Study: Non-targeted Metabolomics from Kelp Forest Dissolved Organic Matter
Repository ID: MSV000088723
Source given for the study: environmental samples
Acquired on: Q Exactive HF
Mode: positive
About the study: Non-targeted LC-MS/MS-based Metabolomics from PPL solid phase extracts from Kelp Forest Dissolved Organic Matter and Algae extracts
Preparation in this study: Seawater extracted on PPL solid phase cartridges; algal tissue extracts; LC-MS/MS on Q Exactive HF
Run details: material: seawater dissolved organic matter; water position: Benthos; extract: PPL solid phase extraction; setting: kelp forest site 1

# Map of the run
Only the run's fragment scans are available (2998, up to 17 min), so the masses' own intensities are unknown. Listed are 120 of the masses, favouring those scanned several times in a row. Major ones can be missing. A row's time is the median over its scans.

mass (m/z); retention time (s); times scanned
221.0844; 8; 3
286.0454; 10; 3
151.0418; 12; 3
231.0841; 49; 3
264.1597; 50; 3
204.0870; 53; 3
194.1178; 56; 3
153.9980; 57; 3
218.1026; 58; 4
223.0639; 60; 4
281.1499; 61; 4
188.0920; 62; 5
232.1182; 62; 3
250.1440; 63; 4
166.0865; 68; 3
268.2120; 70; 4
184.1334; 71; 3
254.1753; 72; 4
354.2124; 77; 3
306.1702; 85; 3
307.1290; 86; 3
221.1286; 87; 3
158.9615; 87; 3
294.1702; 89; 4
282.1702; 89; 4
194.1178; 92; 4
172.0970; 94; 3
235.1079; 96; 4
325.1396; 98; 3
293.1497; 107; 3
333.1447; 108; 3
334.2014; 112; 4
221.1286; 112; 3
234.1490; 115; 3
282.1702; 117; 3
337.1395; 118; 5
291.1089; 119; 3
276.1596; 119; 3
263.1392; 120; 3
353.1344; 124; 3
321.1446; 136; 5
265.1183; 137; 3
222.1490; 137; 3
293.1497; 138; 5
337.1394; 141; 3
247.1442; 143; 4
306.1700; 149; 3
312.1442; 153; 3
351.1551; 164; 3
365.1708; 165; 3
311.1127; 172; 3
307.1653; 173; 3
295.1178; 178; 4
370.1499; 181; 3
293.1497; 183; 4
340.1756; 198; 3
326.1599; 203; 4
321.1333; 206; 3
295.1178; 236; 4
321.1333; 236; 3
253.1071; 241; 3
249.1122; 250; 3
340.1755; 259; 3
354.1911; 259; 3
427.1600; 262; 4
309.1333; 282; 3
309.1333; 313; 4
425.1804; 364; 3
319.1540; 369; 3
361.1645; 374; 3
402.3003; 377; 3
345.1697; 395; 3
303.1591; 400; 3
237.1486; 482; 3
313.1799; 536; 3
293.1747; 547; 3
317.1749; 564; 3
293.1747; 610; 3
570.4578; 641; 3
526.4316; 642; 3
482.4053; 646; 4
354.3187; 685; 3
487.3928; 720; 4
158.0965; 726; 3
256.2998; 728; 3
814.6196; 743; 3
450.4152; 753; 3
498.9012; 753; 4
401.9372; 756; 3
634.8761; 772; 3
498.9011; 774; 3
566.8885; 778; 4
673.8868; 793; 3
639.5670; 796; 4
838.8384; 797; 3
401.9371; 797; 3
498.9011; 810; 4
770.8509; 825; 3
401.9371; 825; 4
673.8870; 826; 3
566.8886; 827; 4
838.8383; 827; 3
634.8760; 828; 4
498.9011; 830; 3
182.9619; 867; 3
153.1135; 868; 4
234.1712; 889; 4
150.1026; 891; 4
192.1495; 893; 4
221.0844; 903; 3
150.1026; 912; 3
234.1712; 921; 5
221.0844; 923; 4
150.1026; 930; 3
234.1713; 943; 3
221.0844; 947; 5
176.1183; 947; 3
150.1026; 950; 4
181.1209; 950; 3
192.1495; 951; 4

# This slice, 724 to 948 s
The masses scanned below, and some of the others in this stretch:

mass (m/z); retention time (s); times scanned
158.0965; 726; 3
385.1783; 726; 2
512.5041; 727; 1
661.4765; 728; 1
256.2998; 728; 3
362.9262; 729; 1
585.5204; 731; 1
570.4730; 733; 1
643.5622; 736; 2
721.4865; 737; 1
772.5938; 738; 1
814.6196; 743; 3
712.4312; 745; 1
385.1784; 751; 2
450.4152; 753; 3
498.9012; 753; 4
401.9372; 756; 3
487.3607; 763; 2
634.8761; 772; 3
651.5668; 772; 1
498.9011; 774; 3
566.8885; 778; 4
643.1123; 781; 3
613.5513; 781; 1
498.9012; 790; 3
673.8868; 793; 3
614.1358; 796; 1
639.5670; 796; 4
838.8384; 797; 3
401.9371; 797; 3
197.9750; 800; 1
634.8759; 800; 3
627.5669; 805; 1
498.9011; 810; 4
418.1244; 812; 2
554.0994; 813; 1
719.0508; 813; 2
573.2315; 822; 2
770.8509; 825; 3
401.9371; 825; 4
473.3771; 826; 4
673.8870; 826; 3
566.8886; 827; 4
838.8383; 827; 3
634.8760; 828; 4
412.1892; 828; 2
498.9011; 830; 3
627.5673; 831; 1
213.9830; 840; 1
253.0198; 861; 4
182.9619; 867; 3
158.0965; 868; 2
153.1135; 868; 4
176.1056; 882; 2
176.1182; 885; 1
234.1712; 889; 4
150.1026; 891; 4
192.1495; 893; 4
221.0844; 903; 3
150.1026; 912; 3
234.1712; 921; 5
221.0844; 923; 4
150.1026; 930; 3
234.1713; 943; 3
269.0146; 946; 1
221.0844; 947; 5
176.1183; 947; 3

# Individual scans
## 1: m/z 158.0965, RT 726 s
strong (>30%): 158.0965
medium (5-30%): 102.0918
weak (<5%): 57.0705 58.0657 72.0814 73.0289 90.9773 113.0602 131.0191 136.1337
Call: Fragments with one fitting formula: 58.0657 C3H8N+, 57.0705 C4H9+.

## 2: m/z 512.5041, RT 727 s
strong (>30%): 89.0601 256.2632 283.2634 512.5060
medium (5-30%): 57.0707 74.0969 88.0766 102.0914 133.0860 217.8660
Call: Composition C32H66NO3+; not identified further. Confidence 0.92.
Ranked candidates for C32H65NO3 [M+H]+: N-(14,16-dihydroxyhexadecyl)hexadecanamide, CCCCCCCCCCCCCCCC(=O)NCCCCCCCCCCCCCC(O)CCO: 0.11; something else: 0.89
Fragment ions: 512.5060: precursor; 283.2634: C18H35O2+; 256.2632: C16H34NO+; 102.0914: C5H12NO+; 88.0766: C4H10NO+; 74.0969: C4H12N+; 57.0707: C4H9+

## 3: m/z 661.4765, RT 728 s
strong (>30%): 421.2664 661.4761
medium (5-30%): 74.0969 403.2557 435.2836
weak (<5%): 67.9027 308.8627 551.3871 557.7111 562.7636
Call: Ion formula probably C36H66N2NaO7+.

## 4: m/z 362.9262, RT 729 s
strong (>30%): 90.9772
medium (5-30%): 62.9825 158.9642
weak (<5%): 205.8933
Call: Reads as salt cluster ion. Confidence 0.65.

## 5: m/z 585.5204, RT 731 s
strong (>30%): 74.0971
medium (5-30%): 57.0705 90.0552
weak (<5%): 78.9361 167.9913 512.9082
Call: Ion formula probably C34H69N2O5+. This ion alone may not settle the call. Confidence 0.54.
Fragment ions: 90.0552: C3H8NO2+; 74.0971: C4H12N+; 57.0705: C4H9+

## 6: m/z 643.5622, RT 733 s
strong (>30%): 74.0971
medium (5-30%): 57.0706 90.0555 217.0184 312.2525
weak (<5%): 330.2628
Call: Ranked ion formulas (unconfirmed): C37H75N2O6+, score 0.48. Fragments with one fitting formula: 90.0555 C3H8NO2+, 74.0971 C4H12N+.

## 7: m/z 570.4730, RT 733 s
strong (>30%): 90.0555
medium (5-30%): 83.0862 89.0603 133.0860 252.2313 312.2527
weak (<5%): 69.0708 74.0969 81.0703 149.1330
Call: Composition C33H64NO6+; not identified further. Confidence 0.94. Likely class: Carboxylic acids and derivatives. This scan alone may not settle the call.
Fragment ions: 149.1330: C11H17+; 90.0555: C3H8NO2+; 83.0862: C6H11+; 74.0969: C4H12N+; 69.0708: C5H9+

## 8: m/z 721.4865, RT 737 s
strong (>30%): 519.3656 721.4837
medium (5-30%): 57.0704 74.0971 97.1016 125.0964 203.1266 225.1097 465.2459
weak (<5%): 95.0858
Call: Ion formula probably C39H70NaO10+. This spectrum alone may not be enough to confirm it. Confidence 0.54.
Fragment ions: 721.4837: precursor; 519.3656: C29H52NaO6+; 465.2459: C23H38NaO8+; 225.1097: C10H18NaO4+; 125.0964: C8H13O+; 97.1016: C7H13+; 95.0858: C7H11+; 57.0704: C4H9+

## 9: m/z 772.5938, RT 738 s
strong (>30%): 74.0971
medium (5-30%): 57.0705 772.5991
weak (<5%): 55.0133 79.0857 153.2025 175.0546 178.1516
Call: Fragments with one fitting formula: 74.0971 C4H12N+, 57.0705 C4H9+.

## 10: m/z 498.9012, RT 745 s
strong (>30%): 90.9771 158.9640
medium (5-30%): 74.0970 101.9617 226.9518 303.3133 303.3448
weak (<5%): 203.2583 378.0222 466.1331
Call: Reads as salt cluster ion. Confidence 0.96.

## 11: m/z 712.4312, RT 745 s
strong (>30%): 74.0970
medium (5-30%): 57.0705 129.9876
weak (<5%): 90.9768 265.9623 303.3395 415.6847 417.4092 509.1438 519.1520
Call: Fragments with one fitting formula: 74.0970 C4H12N+, 57.0705 C4H9+.

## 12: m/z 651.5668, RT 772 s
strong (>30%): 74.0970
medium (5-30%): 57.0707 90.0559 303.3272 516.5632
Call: Ranked ion formulas (unconfirmed): C39H75N2O5+, score 0.37. Fragments with one fitting formula: 74.0970 C4H12N+.

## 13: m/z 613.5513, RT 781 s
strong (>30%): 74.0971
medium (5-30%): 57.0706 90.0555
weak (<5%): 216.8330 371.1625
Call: Ranked ion formulas (unconfirmed): C36H73N2O5+, score 0.47. Fragments with one fitting formula: 90.0555 C3H8NO2+, 74.0971 C4H12N+.

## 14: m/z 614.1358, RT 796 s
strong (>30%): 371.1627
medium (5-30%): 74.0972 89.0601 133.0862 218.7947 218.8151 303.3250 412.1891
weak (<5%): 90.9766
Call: Fragments with one fitting formula: 133.0862 C6H13O3+, 89.0601 C4H9O2+. Often a marker: 89.0601 (polyethylene glycol unit); isomers are possible.

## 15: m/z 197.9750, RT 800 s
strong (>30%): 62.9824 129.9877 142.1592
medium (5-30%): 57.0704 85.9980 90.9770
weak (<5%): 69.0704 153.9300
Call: Unassigned.

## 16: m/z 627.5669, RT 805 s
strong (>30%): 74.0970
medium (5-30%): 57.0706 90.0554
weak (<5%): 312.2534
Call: Ranked ion formulas (unconfirmed): C37H75N2O5+, score 0.53. Under C37H75N2O5+: assigned ions: 90.0554 C3H8NO2+, 74.0970 C4H12N+, 57.0706 C4H9+.

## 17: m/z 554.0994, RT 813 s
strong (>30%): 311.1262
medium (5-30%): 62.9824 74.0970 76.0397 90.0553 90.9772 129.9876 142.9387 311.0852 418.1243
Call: Fragments with one fitting formula: 90.0553 C3H8NO2+, 76.0397 C2H6NO2+, 74.0970 C4H12N+.

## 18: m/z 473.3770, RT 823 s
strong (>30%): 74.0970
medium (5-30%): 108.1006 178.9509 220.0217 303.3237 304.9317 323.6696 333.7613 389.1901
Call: Ranked ion formulas (unconfirmed): C26H53N2O3S+, score 0.13. Fragments with one fitting formula: 74.0970 C4H12N+.

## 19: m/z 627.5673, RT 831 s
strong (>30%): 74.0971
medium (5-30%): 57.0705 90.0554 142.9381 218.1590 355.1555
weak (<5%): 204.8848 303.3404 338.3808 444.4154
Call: Ranked ion formulas (unconfirmed): C37H75N2O5+, score 0.56. Under C37H75N2O5+: fragments: 90.0554 C3H8NO2+, 74.0971 C4H12N+, 57.0705 C4H9+.

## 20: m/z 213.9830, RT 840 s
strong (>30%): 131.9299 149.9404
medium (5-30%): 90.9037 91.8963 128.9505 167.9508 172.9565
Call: Reads as inorganic or metal-containing ion. Confidence 0.80.

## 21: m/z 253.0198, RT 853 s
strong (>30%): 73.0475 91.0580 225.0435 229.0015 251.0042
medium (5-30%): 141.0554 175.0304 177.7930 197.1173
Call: Probably not a sample metabolite as such: iron adduct ion, FeC7H17O4S+. Confidence 0.92.

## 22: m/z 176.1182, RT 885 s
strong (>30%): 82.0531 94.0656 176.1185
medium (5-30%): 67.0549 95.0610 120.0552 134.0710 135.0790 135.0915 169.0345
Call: Ion C10H14N3+, likely [M+H]+ of C10H13N3; structure open. Confidence 0.73.
Ranked candidates for C10H13N3 [M+H]+: Cc1nccn1CC1(CC#N)CC1: 0.16; something else: 0.84
Fragment ions: 176.1185: precursor; 135.0915: C8H11N2+ loss of C2H3N; 135.0790: C7H9N3+•; 134.0710: C7H8N3+ loss of C3H6; 120.0552: C6H6N3+ loss of C4H8; 95.0610: C5H7N2+ loss of C5H7N; 94.0656: C6H8N+ loss of C4H6N2; 67.0549: C5H7+ loss of C5H7N3

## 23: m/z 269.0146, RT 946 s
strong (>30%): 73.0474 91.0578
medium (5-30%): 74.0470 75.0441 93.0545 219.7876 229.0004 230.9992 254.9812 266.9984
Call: Not annotated.

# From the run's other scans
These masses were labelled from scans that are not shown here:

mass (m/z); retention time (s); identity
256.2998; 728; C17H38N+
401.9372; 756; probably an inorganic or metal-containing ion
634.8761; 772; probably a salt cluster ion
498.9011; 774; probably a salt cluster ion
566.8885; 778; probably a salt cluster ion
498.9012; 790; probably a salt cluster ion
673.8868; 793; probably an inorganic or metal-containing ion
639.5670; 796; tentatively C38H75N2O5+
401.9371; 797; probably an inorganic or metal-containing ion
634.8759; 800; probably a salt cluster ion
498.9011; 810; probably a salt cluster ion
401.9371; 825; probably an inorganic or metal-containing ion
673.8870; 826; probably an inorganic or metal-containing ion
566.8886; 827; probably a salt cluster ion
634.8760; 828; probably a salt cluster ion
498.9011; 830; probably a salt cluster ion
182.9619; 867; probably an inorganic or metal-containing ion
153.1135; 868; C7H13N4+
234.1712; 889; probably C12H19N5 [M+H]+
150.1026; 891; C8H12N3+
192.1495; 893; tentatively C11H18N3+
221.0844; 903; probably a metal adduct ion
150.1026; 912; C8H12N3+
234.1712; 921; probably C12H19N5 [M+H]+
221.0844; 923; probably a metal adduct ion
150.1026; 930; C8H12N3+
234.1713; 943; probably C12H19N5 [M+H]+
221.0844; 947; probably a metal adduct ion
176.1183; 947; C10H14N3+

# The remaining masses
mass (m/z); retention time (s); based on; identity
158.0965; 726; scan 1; unassigned
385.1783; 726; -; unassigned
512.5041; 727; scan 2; C32H66NO3+
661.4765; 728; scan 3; tentatively C36H66N2NaO7+
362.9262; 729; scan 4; probably a salt cluster ion
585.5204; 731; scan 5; tentatively C34H69N2O5+
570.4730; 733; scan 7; probably C33H64NO6+
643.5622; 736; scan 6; unassigned
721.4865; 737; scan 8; tentatively C39H70NaO10+
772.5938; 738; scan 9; unassigned
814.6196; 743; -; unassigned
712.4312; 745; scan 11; unassigned
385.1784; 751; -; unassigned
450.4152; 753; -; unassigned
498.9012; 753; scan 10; probably a salt cluster ion
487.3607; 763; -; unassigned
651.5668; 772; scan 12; unassigned
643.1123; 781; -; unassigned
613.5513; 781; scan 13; unassigned
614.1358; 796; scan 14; unassigned
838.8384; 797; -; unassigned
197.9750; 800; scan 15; unassigned
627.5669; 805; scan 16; unassigned
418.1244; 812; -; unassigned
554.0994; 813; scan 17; unassigned
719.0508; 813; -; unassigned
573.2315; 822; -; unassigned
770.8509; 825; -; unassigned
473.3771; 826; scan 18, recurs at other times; unassigned (perhaps background, or a peak's tail)
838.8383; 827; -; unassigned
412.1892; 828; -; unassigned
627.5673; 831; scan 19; unassigned
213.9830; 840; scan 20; probably an inorganic or metal-containing ion
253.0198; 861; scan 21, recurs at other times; probably an iron adduct ion (perhaps background, or a peak's tail)
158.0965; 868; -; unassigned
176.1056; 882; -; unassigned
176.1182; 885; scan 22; probably C10H13N3 [M+H]+
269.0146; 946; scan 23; unassigned